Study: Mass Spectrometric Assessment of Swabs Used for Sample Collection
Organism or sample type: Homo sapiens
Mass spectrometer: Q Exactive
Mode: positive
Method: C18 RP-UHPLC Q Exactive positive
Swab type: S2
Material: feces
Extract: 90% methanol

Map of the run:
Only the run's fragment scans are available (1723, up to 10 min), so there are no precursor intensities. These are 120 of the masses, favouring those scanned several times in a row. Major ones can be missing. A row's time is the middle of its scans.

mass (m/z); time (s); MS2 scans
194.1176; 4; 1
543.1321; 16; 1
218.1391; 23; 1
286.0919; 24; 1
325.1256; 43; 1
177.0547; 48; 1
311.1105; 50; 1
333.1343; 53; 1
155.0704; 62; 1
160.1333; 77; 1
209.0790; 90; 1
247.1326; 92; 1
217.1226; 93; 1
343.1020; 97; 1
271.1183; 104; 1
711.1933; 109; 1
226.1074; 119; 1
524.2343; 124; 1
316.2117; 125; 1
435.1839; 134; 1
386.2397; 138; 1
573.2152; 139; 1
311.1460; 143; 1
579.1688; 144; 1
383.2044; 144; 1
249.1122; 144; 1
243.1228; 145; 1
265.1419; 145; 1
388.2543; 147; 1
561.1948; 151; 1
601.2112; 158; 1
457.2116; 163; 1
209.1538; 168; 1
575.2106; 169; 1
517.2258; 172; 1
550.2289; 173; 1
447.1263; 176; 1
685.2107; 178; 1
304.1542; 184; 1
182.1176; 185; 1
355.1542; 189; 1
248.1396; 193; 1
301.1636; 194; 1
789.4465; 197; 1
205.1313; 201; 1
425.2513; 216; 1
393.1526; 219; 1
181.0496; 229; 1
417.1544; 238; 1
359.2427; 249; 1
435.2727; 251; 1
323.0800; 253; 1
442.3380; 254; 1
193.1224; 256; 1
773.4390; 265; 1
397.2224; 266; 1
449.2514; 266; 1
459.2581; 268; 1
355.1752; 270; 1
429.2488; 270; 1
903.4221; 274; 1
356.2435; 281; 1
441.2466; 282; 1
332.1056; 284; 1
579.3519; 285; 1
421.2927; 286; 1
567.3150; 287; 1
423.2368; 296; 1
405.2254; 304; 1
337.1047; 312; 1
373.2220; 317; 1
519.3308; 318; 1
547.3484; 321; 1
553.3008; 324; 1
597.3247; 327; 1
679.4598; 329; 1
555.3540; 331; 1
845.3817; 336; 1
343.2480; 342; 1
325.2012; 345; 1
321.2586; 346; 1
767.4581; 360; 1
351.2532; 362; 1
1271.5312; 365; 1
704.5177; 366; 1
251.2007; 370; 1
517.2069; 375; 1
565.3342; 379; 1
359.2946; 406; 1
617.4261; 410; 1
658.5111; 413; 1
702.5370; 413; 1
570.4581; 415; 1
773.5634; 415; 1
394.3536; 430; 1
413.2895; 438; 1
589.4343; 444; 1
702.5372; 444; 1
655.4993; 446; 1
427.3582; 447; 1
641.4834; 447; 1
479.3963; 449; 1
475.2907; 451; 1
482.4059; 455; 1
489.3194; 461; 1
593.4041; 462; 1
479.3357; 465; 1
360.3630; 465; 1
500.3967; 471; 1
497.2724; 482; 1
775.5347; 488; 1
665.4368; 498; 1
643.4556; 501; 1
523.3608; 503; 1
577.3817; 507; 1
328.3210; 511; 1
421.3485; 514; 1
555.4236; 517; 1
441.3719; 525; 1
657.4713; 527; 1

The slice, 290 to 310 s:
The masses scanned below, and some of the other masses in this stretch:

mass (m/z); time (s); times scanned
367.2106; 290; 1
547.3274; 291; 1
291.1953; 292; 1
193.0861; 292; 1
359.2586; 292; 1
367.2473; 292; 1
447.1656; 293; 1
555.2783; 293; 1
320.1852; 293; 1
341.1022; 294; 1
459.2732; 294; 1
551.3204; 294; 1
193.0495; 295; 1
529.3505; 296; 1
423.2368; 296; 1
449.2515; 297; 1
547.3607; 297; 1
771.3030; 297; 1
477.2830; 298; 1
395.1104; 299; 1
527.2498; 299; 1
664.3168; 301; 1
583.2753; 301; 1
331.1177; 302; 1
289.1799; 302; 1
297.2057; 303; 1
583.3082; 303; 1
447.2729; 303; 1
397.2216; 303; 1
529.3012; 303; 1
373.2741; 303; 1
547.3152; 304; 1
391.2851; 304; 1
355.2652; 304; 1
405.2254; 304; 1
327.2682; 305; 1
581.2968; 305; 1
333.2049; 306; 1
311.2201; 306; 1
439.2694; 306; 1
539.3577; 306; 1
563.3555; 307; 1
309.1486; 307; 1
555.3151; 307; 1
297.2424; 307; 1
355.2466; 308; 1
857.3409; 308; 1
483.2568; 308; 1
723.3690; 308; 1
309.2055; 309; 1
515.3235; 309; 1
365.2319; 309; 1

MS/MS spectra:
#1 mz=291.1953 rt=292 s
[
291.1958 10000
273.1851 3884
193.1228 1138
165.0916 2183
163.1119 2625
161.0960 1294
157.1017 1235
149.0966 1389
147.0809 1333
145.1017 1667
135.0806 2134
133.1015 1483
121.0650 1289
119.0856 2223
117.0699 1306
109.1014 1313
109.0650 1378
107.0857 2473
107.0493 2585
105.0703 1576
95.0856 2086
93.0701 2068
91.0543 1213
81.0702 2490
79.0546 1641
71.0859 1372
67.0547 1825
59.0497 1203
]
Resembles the [M+H-2H2O]+ spectrum of FA 18:2;O3 (m/z 293.2111); the precursor differs by -H2. That gives C18H27O3+. The link is tentative.
Annotated peaks: m/z 291.1958 C18H27O3+ precursor | m/z 273.1851 C18H25O2+ (loss of H2O) | m/z 163.1119 C11H15O+ | m/z 161.0960 C11H13O+ | m/z 157.1017 C12H13+ | m/z 149.0966 C10H13O+ | m/z 147.0809 C10H11O+ | m/z 145.1017 C11H13+ | m/z 135.0806 C9H11O+ | m/z 133.1015 C10H13+ | m/z 121.0650 C8H9O+ | m/z 119.0856 C9H11+ | m/z 117.0699 C9H9+ | m/z 109.1014 C8H13+ | m/z 109.0650 C7H9O+ | m/z 107.0857 C8H11+ | m/z 107.0493 C7H7O+ | m/z 105.0703 C8H9+ | m/z 95.0856 C7H11+ | m/z 93.0701 C7H9+ | m/z 91.0543 C7H7+ | m/z 81.0702 C6H9+ | m/z 79.0546 C6H7+ | m/z 67.0547 C5H7+

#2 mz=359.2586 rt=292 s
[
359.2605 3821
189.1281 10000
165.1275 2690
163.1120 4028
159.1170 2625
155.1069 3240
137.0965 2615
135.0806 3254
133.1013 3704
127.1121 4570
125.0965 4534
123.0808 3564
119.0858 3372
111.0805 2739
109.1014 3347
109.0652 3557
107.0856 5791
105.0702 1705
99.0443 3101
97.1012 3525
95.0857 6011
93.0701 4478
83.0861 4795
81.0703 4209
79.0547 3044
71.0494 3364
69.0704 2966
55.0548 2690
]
Best ion formula, uncertain: C23H35O3+.
Annotated peaks: m/z 359.2605 C23H35O3+ precursor | m/z 189.1281 C13H17O+ | m/z 165.1275 C11H17O+ | m/z 163.1120 C11H15O+ | m/z 159.1170 C12H15+ | m/z 155.1069 C9H15O2+ | m/z 137.0965 C9H13O+ | m/z 135.0806 C9H11O+ | m/z 133.1013 C10H13+ | m/z 127.1121 C8H15O+ | m/z 125.0965 C8H13O+ | m/z 123.0808 C8H11O+ | m/z 119.0858 C9H11+ | m/z 111.0805 C7H11O+ | m/z 109.1014 C8H13+ | m/z 109.0652 C7H9O+ | m/z 107.0856 C8H11+ | m/z 105.0702 C8H9+ | m/z 99.0443 C5H7O2+ | m/z 97.1012 C7H13+ | m/z 95.0857 C7H11+ | m/z 93.0701 C7H9+ | m/z 83.0861 C6H11+ | m/z 81.0703 C6H9+ | m/z 79.0547 C6H7+ | m/z 71.0494 C4H7O+ | m/z 69.0704 C5H9+ | m/z 55.0548 C4H7+

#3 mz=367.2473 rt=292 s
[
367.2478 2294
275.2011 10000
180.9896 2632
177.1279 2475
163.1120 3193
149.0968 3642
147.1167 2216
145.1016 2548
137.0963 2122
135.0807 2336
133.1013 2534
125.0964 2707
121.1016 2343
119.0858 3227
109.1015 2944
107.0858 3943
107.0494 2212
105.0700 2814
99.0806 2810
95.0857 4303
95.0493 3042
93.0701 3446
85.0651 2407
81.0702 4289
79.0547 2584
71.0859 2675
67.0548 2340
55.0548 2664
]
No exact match. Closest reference: FA 18:2;O3 ([M+H-H2O]+ 311.2217), shifted by +56.0262 (+C3H4O). That gives C21H35O5+. The link is tentative.
Annotated peaks: m/z 367.2478 C21H35O5+ precursor | m/z 275.2011 C18H27O2+ (loss of C3H8O3) | m/z 177.1279 C12H17O+ | m/z 163.1120 C11H15O+ | m/z 149.0968 C10H13O+ | m/z 147.1167 C11H15+ | m/z 145.1016 C11H13+ | m/z 137.0963 C9H13O+ | m/z 135.0807 C9H11O+ | m/z 133.1013 C10H13+ | m/z 125.0964 C8H13O+ | m/z 121.1016 C9H13+ | m/z 119.0858 C9H11+ | m/z 109.1015 C8H13+ | m/z 107.0858 C8H11+ | m/z 105.0700 C8H9+ | m/z 95.0857 C7H11+ | m/z 95.0493 C6H7O+ | m/z 93.0701 C7H9+ | m/z 81.0702 C6H9+ | m/z 79.0547 C6H7+ | m/z 67.0548 C5H7+ | m/z 55.0548 C4H7+

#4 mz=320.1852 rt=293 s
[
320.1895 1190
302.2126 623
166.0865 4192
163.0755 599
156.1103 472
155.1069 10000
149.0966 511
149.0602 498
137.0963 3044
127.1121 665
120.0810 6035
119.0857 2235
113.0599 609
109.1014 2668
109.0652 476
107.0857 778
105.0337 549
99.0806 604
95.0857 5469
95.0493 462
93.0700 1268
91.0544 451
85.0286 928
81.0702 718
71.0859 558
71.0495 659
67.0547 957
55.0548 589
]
The ion is C18H26NO4+.
Annotated peaks: m/z 320.1895 C18H26NO4+ precursor | m/z 166.0865 C9H12NO2+ | m/z 163.0755 C10H11O2+ | m/z 155.1069 C9H15O2+ | m/z 149.0966 C10H13O+ | m/z 149.0602 C9H9O2+ | m/z 137.0963 C9H13O+ | m/z 127.1121 C8H15O+ | m/z 120.0810 C8H10N+ | m/z 119.0857 C9H11+ | m/z 113.0599 C6H9O2+ | m/z 109.1014 C8H13+ | m/z 109.0652 C7H9O+ | m/z 107.0857 C8H11+ | m/z 105.0337 C7H5O+ | m/z 99.0806 C6H11O+ | m/z 95.0857 C7H11+ | m/z 95.0493 C6H7O+ | m/z 93.0700 C7H9+ | m/z 91.0544 C7H7+ | m/z 85.0286 C4H5O2+ | m/z 81.0702 C6H9+ | m/z 71.0859 C5H11+ | m/z 71.0495 C4H7O+ | m/z 67.0547 C5H7+ | m/z 55.0548 C4H7+

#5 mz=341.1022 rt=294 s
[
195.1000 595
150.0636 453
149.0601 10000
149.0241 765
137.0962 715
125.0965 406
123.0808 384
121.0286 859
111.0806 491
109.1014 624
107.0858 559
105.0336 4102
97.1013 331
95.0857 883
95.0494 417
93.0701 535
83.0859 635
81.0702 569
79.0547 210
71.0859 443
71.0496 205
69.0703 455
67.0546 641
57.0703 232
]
The ion is C19H17O6+.
Annotated peaks: m/z 149.0601 C9H9O2+ | m/z 149.0241 C8H5O3+ | m/z 121.0286 C7H5O2+ | m/z 111.0806 C7H11O+ | m/z 107.0858 C8H11+ | m/z 105.0336 C7H5O+ | m/z 95.0857 C7H11+ | m/z 95.0494 C6H7O+ | m/z 93.0701 C7H9+ | m/z 81.0702 C6H9+ | m/z 69.0703 C5H9+ | m/z 67.0546 C5H7+

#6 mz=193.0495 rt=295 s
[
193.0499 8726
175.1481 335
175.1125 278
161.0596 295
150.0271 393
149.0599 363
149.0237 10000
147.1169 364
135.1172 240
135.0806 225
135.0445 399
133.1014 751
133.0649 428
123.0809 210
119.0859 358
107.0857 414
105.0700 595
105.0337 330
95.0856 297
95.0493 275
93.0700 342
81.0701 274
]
The ion is C10H9O4+.
Annotated peaks: m/z 193.0499 C10H9O4+ precursor | m/z 149.0237 C8H5O3+ (loss of C2H4O) | m/z 105.0700 C8H9+ (loss of C2O4)
Candidates, with the chance of each: 4-[(2-hydroxyethoxy)carbonyl]benzoic acid, O=C(O)c1ccc(C(=O)OCCO)cc1 as [M+H-H2O]+ 14% | 3,4-dihydro-2,5-benzodioxocine-1,6-dione, O=C1OCCOC(=O)c2ccccc21 as [M+H]+ 9% | 3,6-dioxabicyclo[6.3.1]dodeca-1(12),8,10-triene-2,7-dione, O=C1OCCOC(=O)c2cccc1c2 as [M+H]+ 7% | 3,6-dioxabicyclo[6.2.2]dodeca-1(10),8,11-triene-2,7-dione, O=C1OCCOC(=O)c2ccc1cc2 as [M+H]+ 5% | not listed 65%

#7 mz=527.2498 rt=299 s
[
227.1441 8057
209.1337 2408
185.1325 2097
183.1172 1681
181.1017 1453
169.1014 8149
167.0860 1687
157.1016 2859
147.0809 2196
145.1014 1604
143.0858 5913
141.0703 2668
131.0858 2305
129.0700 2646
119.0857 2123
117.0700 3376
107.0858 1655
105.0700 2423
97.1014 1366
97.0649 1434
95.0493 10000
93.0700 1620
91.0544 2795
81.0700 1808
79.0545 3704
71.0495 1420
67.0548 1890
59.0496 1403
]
The ion is C26H39O11+.
Annotated peaks: m/z 227.1441 C16H19O+ | m/z 209.1337 C16H17+ | m/z 185.1325 C14H17+ | m/z 183.1172 C14H15+ | m/z 181.1017 C14H13+ | m/z 169.1014 C13H13+ | m/z 167.0860 C13H11+ | m/z 157.1016 C12H13+ | m/z 147.0809 C10H11O+ | m/z 145.1014 C11H13+ | m/z 143.0858 C11H11+ | m/z 141.0703 C11H9+ | m/z 131.0858 C10H11+ | m/z 129.0700 C10H9+ | m/z 119.0857 C9H11+ | m/z 117.0700 C9H9+ | m/z 107.0858 C8H11+ | m/z 105.0700 C8H9+ | m/z 97.1014 C7H13+ | m/z 97.0649 C6H9O+ | m/z 95.0493 C6H7O+ | m/z 93.0700 C7H9+ | m/z 91.0544 C7H7+ | m/z 81.0700 C6H9+ | m/z 79.0545 C6H7+ | m/z 71.0495 C4H7O+ | m/z 67.0548 C5H7+ | m/z 59.0496 C3H7O+

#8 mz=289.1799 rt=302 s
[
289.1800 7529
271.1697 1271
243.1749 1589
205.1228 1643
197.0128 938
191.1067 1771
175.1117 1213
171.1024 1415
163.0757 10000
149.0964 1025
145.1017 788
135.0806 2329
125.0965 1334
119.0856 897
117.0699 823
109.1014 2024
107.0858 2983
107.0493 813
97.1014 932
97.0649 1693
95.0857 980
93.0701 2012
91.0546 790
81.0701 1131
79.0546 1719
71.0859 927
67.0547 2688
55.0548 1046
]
The ion is C18H25O3+.
Annotated peaks: m/z 289.1800 C18H25O3+ precursor | m/z 271.1697 C18H23O2+ (loss of H2O) | m/z 243.1749 C17H23O+ (loss of CH2O2) | m/z 205.1228 C13H17O2+ (loss of C5H8O) | m/z 191.1067 C12H15O2+ (loss of C6H10O) | m/z 175.1117 C12H15O+ | m/z 171.1024 C9H15O3+ | m/z 163.0757 C10H11O2+ | m/z 149.0964 C10H13O+ | m/z 145.1017 C11H13+ | m/z 135.0806 C9H11O+ | m/z 125.0965 C8H13O+ | m/z 119.0856 C9H11+ | m/z 117.0699 C9H9+ | m/z 109.1014 C8H13+ | m/z 107.0858 C8H11+ | m/z 107.0493 C7H7O+ | m/z 97.1014 C7H13+ | m/z 97.0649 C6H9O+ | m/z 95.0857 C7H11+ | m/z 93.0701 C7H9+ | m/z 91.0546 C7H7+ | m/z 81.0701 C6H9+ | m/z 79.0546 C6H7+ | m/z 71.0859 C5H11+ | m/z 67.0547 C5H7+ | m/z 55.0548 C4H7+

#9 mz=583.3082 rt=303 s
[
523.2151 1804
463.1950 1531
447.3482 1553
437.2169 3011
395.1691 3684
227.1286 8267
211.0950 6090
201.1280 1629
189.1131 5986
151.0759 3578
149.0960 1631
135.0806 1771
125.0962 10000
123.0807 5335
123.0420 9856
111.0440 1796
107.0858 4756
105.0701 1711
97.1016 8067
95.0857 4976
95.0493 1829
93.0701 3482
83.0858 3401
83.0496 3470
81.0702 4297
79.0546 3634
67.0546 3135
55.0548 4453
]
By mass alone: 151.0759 C9H11O2+, 135.0806 C9H11O+, 125.0962 C8H13O+, 123.0807 C8H11O+, 111.0440 C6H7O2+, 107.0858 C8H11+, 105.0701 C8H9+, 97.1016 C7H13+, 95.0857 C7H11+, 95.0493 C6H7O+, 93.0701 C7H9+, 83.0858 C6H11+, 83.0496 C5H7O+, 81.0702 C6H9+, 79.0546 C6H7+, 67.0546 C5H7+, 55.0548 C4H7+.

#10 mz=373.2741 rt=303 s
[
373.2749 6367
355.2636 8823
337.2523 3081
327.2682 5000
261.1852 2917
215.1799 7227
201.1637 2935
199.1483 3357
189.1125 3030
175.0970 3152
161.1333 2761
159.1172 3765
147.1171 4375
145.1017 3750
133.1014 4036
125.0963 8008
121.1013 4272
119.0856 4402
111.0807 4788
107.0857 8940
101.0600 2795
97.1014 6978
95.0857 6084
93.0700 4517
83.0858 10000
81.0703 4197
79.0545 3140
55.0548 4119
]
Level 3: related to the [M+H-H2O]+ ion of 8-hydroxy-8-(3-octyloxiran-2-yl)octanoic acid, CCCCCCCCC1OC1C(O)CCCCCCC(=O)O, with +C6H4 (+76.0313 Da). That gives C24H37O3+. The formula is firmer than the structure.
Annotated peaks: m/z 373.2749 C24H37O3+ precursor | m/z 355.2636 C24H35O2+ (loss of H2O) | m/z 337.2523 C24H33O+ (loss of 2 H2O) | m/z 327.2682 C23H35O+ (loss of CH2O2) | m/z 199.1483 C15H19+ | m/z 161.1333 C12H17+ | m/z 159.1172 C12H15+ | m/z 147.1171 C11H15+ | m/z 145.1017 C11H13+ | m/z 133.1014 C10H13+ | m/z 125.0963 C8H13O+ | m/z 121.1013 C9H13+ | m/z 119.0856 C9H11+ | m/z 111.0807 C7H11O+ | m/z 107.0857 C8H11+ | m/z 97.1014 C7H13+ | m/z 95.0857 C7H11+ | m/z 93.0700 C7H9+ | m/z 83.0858 C6H11+ | m/z 81.0703 C6H9+ | m/z 79.0545 C6H7+ | m/z 55.0548 C4H7+

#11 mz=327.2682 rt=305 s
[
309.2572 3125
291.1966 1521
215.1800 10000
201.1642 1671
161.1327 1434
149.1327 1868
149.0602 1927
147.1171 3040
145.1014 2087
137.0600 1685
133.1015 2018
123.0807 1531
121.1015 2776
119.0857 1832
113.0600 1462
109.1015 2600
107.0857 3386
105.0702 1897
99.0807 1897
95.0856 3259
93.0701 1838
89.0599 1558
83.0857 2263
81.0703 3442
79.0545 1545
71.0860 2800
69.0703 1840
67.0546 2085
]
Best ion formula, uncertain: C23H35O+.
Annotated peaks: m/z 309.2572 C23H33+ (loss of H2O) | m/z 215.1800 C16H23+ | m/z 201.1642 C15H21+ | m/z 161.1327 C12H17+ | m/z 149.1327 C11H17+ | m/z 147.1171 C11H15+ | m/z 145.1014 C11H13+ | m/z 133.1015 C10H13+ | m/z 123.0807 C8H11O+ | m/z 121.1015 C9H13+ | m/z 119.0857 C9H11+ | m/z 109.1015 C8H13+ | m/z 107.0857 C8H11+ | m/z 105.0702 C8H9+ | m/z 99.0807 C6H11O+ | m/z 95.0856 C7H11+ | m/z 93.0701 C7H9+ | m/z 83.0857 C6H11+ | m/z 81.0703 C6H9+ | m/z 79.0545 C6H7+ | m/z 71.0860 C5H11+ | m/z 69.0703 C5H9+ | m/z 67.0546 C5H7+

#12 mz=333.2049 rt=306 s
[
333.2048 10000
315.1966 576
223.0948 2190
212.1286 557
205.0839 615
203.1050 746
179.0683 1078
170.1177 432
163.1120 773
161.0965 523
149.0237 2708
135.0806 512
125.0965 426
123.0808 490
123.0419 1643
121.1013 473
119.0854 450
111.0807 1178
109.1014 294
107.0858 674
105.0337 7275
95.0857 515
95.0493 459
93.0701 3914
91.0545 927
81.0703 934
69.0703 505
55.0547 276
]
Best ion formula, uncertain: C20H29O4+. A better scan would help confirm this.
Annotated peaks: m/z 333.2048 C20H29O4+ precursor | m/z 315.1966 C20H27O3+ (loss of H2O) | m/z 163.1120 C11H15O+ | m/z 161.0965 C11H13O+ | m/z 149.0237 C8H5O3+ | m/z 135.0806 C9H11O+ | m/z 125.0965 C8H13O+ | m/z 123.0808 C8H11O+ | m/z 121.1013 C9H13+ | m/z 119.0854 C9H11+ | m/z 111.0807 C7H11O+ | m/z 109.1014 C8H13+ | m/z 107.0858 C8H11+ | m/z 105.0337 C7H5O+ | m/z 95.0857 C7H11+ | m/z 95.0493 C6H7O+ | m/z 93.0701 C7H9+ | m/z 91.0545 C7H7+ | m/z 81.0703 C6H9+ | m/z 69.0703 C5H9+

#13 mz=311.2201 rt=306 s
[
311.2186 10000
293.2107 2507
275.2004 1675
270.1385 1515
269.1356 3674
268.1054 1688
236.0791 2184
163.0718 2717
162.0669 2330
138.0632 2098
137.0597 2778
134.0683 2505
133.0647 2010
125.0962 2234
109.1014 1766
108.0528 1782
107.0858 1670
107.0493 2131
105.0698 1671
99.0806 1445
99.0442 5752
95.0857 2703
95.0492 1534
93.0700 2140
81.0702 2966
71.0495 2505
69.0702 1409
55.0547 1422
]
Precursor loses H2O to 293.2107, 2 H2O to 275.2004. By mass alone: 125.0962 C8H13O+, 109.1014 C8H13+, 107.0858 C8H11+, 107.0493 C7H7O+, 105.0698 C8H9+, 99.0806 C6H11O+, 99.0442 C5H7O2+, 95.0857 C7H11+, 95.0492 C6H7O+, 93.0700 C7H9+, 81.0702 C6H9+, 71.0495 C4H7O+, 69.0702 C5H9+, 55.0547 C4H7+.

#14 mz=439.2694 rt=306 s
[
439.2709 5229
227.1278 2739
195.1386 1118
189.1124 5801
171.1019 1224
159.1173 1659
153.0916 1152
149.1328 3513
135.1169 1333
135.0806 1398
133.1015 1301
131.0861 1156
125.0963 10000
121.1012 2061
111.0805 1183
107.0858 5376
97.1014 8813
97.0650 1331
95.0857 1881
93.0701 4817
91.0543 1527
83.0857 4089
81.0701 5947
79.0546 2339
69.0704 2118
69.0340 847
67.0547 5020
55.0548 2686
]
Best ion formula, uncertain: C24H39O7+.
Annotated peaks: m/z 439.2709 C24H39O7+ precursor | m/z 227.1278 C12H19O4+ | m/z 195.1386 C12H19O2+ | m/z 189.1124 C9H17O4+ | m/z 171.1019 C9H15O3+ | m/z 159.1173 C12H15+ | m/z 153.0916 C9H13O2+ | m/z 149.1328 C11H17+ | m/z 135.1169 C10H15+ | m/z 135.0806 C9H11O+ | m/z 133.1015 C10H13+ | m/z 131.0861 C10H11+ | m/z 125.0963 C8H13O+ | m/z 121.1012 C9H13+ | m/z 111.0805 C7H11O+ | m/z 107.0858 C8H11+ | m/z 97.1014 C7H13+ | m/z 97.0650 C6H9O+ | m/z 95.0857 C7H11+ | m/z 93.0701 C7H9+ | m/z 91.0543 C7H7+ | m/z 83.0857 C6H11+ | m/z 81.0701 C6H9+ | m/z 79.0546 C6H7+ | m/z 69.0704 C5H9+ | m/z 69.0340 C4H5O+ | m/z 67.0547 C5H7+ | m/z 55.0548 C4H7+

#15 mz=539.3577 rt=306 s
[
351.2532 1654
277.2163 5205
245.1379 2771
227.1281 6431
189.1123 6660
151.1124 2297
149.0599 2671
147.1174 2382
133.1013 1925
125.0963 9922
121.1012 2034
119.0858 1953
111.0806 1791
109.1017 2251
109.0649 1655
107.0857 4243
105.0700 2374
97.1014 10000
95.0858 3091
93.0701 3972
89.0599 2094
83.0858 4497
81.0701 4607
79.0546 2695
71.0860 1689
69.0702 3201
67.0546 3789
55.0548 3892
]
Best ion formula, uncertain: C30H51O8+.
Annotated peaks: m/z 351.2532 C21H35O4+ | m/z 277.2163 C18H29O2+ | m/z 245.1379 C12H21O5+ | m/z 227.1281 C12H19O4+ | m/z 189.1123 C9H17O4+ | m/z 151.1124 C10H15O+ | m/z 149.0599 C9H9O2+ | m/z 147.1174 C11H15+ | m/z 133.1013 C10H13+ | m/z 125.0963 C8H13O+ | m/z 121.1012 C9H13+ | m/z 119.0858 C9H11+ | m/z 111.0806 C7H11O+ | m/z 109.1017 C8H13+ | m/z 109.0649 C7H9O+ | m/z 107.0857 C8H11+ | m/z 105.0700 C8H9+ | m/z 97.1014 C7H13+ | m/z 95.0858 C7H11+ | m/z 93.0701 C7H9+ | m/z 83.0858 C6H11+ | m/z 81.0701 C6H9+ | m/z 79.0546 C6H7+ | m/z 71.0860 C5H11+ | m/z 69.0702 C5H9+ | m/z 67.0546 C5H7+ | m/z 55.0548 C4H7+

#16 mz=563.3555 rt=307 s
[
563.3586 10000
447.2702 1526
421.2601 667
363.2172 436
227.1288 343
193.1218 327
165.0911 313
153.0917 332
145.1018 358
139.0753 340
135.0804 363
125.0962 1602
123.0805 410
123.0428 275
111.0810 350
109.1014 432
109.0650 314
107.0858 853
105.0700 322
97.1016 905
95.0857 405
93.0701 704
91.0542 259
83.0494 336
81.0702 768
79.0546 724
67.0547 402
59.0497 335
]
Ion C30H52NaO8+, likely [M+Na]+ of C30H52O8; structure open. A better scan would help confirm this.
Annotated peaks: m/z 563.3586 C30H52NaO8+ precursor | m/z 421.2601 C24H37O6+ | m/z 363.2172 C21H31O5+ | m/z 227.1288 C12H19O4+ | m/z 193.1218 C12H17O2+ | m/z 165.0911 C10H13O2+ | m/z 153.0917 C9H13O2+ | m/z 145.1018 C11H13+ | m/z 139.0753 C8H11O2+ | m/z 135.0804 C9H11O+ | m/z 125.0962 C8H13O+ | m/z 123.0805 C8H11O+ | m/z 123.0428 C5H8NaO2+ | m/z 111.0810 C7H11O+ | m/z 109.1014 C8H13+ | m/z 109.0650 C7H9O+ | m/z 107.0858 C8H11+ | m/z 105.0700 C8H9+ | m/z 97.1016 C7H13+ | m/z 95.0857 C7H11+ | m/z 93.0701 C7H9+ | m/z 91.0542 C7H7+ | m/z 83.0494 C5H7O+ | m/z 81.0702 C6H9+ | m/z 79.0546 C6H7+ | m/z 67.0547 C5H7+ | m/z 59.0497 C3H7O+
Candidates for C30H52O8 [M+Na]+, with the chance of each: CC(C)(O)C=CCC(C)(O)C1CCC(C)(C2CCC(C3(C)CCC(C(C)(O)CC=CC(C)(C)OO)O3)O2)O1 17% | not listed 83%

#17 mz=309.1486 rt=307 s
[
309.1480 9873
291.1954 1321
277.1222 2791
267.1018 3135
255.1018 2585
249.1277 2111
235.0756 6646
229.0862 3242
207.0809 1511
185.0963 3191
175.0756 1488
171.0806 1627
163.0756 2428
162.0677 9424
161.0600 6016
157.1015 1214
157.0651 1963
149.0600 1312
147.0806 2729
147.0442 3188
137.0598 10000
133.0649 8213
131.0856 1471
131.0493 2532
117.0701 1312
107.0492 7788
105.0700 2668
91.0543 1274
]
The ion is C20H21O3+.
Annotated peaks: m/z 309.1480 C20H21O3+ precursor | m/z 277.1222 C19H17O2+ (loss of CH4O) | m/z 267.1018 C17H15O3+ (loss of C3H6) | m/z 255.1018 C16H15O3+ (loss of C4H6) | m/z 249.1277 C18H17O+ (loss of C2H4O2) | m/z 235.0756 C16H11O2+ (loss of C4H10O) | m/z 229.0862 C14H13O3+ (loss of C6H8) | m/z 207.0809 C15H11O+ | m/z 185.0963 C13H13O+ | m/z 175.0756 C11H11O2+ | m/z 171.0806 C12H11O+ | m/z 163.0756 C10H11O2+ | m/z 162.0677 C10H10O2+• | m/z 161.0600 C10H9O2+ | m/z 157.1015 C12H13+ | m/z 157.0651 C11H9O+ | m/z 149.0600 C9H9O2+ | m/z 147.0806 C10H11O+ | m/z 147.0442 C9H7O2+ | m/z 137.0598 C8H9O2+ | m/z 133.0649 C9H9O+ | m/z 131.0856 C10H11+ | m/z 131.0493 C9H7O+ | m/z 117.0701 C9H9+ | m/z 107.0492 C7H7O+ | m/z 105.0700 C8H9+ | m/z 91.0543 C7H7+

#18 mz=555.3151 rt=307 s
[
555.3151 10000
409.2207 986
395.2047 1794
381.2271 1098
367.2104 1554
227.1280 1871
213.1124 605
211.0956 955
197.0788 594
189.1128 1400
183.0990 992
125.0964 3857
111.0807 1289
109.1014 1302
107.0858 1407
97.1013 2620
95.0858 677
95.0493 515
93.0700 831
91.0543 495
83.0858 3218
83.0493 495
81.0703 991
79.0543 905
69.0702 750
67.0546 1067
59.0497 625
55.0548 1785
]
Best ion formula, uncertain: C27H48NaO10+.
Annotated peaks: m/z 555.3151 C27H48NaO10+ precursor | m/z 409.2207 C20H34NaO7+ | m/z 395.2047 C19H32NaO7+ | m/z 381.2271 C21H33O6+ | m/z 367.2104 C18H32NaO6+ | m/z 227.1280 C12H19O4+ | m/z 213.1124 C11H17O4+ | m/z 197.0788 C8H14NaO4+ | m/z 189.1128 C9H17O4+ | m/z 183.0990 C8H16NaO3+ | m/z 125.0964 C8H13O+ | m/z 111.0807 C7H11O+ | m/z 109.1014 C8H13+ | m/z 107.0858 C8H11+ | m/z 97.1013 C7H13+ | m/z 95.0858 C7H11+ | m/z 95.0493 C6H7O+ | m/z 93.0700 C7H9+ | m/z 91.0543 C7H7+ | m/z 83.0858 C6H11+ | m/z 83.0493 C5H7O+ | m/z 81.0703 C6H9+ | m/z 79.0543 C6H7+ | m/z 69.0702 C5H9+ | m/z 67.0546 C5H7+ | m/z 59.0497 C3H7O+ | m/z 55.0548 C4H7+

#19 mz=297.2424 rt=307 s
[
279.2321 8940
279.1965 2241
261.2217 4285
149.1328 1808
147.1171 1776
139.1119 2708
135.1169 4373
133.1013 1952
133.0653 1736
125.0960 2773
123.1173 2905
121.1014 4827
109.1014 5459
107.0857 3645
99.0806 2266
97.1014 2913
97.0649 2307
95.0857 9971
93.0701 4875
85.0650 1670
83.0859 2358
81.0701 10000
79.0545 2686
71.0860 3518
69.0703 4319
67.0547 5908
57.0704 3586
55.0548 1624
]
A weak lead: FA 18:1;O2, C18H34O4, [M+H-H2O]+.
Annotated peaks: m/z 279.2321 C18H31O2+ (loss of H2O) | m/z 261.2217 C18H29O+ (loss of 2 H2O) | m/z 149.1328 C11H17+ | m/z 147.1171 C11H15+ | m/z 139.1119 C9H15O+ | m/z 135.1169 C10H15+ | m/z 133.1013 C10H13+ | m/z 133.0653 C9H9O+ | m/z 125.0960 C8H13O+ | m/z 123.1173 C9H15+ | m/z 121.1014 C9H13+ | m/z 109.1014 C8H13+ | m/z 107.0857 C8H11+ | m/z 99.0806 C6H11O+ | m/z 97.1014 C7H13+ | m/z 97.0649 C6H9O+ | m/z 95.0857 C7H11+ | m/z 93.0701 C7H9+ | m/z 85.0650 C5H9O+ | m/z 83.0859 C6H11+ | m/z 81.0701 C6H9+ | m/z 79.0545 C6H7+ | m/z 71.0860 C5H11+ | m/z 69.0703 C5H9+ | m/z 67.0547 C5H7+ | m/z 57.0704 C4H9+ | m/z 55.0548 C4H7+

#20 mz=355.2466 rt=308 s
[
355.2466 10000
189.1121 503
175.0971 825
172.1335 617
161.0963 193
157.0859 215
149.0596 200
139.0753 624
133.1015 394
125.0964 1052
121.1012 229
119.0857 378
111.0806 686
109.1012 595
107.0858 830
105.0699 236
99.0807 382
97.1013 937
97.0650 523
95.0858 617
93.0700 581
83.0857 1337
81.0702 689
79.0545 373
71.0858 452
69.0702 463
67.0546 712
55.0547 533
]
Best ion formula, uncertain: C20H35O5+. A better scan would help confirm this.
Annotated peaks: m/z 355.2466 C20H35O5+ precursor | m/z 189.1121 C9H17O4+ | m/z 175.0971 C8H15O4+ | m/z 161.0963 C11H13O+ | m/z 157.0859 C8H13O3+ | m/z 149.0596 C9H9O2+ | m/z 139.0753 C8H11O2+ | m/z 133.1015 C10H13+ | m/z 125.0964 C8H13O+ | m/z 121.1012 C9H13+ | m/z 119.0857 C9H11+ | m/z 111.0806 C7H11O+ | m/z 109.1012 C8H13+ | m/z 107.0858 C8H11+ | m/z 105.0699 C8H9+ | m/z 99.0807 C6H11O+ | m/z 97.1013 C7H13+ | m/z 97.0650 C6H9O+ | m/z 95.0858 C7H11+ | m/z 93.0700 C7H9+ | m/z 83.0857 C6H11+ | m/z 81.0702 C6H9+ | m/z 79.0545 C6H7+ | m/z 71.0858 C5H11+ | m/z 69.0702 C5H9+ | m/z 67.0546 C5H7+ | m/z 55.0547 C4H7+

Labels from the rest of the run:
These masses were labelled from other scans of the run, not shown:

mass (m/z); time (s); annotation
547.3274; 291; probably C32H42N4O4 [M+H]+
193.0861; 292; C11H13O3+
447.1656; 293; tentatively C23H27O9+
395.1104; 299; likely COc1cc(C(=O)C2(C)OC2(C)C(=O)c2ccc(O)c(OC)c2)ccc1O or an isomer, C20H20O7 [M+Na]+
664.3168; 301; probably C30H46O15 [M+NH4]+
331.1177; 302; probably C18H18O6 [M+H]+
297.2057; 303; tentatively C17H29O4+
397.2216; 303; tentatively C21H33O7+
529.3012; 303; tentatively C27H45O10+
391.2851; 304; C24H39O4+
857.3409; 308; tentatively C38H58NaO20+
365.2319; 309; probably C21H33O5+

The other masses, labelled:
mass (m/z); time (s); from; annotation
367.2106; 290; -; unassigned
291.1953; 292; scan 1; C18H27O3+
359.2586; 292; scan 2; tentatively C23H35O3+
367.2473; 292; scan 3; C21H35O5+
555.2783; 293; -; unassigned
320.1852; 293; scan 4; C18H26NO4+
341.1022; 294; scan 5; C19H17O6+
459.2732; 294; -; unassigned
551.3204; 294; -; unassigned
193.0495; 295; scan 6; C10H9O4+
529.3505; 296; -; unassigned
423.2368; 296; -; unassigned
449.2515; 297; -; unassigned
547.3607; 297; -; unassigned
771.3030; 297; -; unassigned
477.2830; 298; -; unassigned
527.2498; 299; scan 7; C26H39O11+
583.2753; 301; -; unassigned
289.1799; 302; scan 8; C18H25O3+
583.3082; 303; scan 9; unassigned
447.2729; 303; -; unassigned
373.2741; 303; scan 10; C24H37O3+
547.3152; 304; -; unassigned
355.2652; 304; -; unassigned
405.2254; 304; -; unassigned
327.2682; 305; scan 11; tentatively C23H35O+
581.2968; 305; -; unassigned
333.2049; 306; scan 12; tentatively C20H29O4+
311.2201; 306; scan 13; unassigned
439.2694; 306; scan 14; tentatively C24H39O7+
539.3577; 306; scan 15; tentatively C30H51O8+
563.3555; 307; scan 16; probably C30H52O8 [M+Na]+
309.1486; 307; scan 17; C20H21O3+
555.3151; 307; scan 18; tentatively C27H48NaO10+
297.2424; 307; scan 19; tentatively FA 18:1;O2, C18H34O4 [M+H-H2O]+
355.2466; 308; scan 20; tentatively C20H35O5+
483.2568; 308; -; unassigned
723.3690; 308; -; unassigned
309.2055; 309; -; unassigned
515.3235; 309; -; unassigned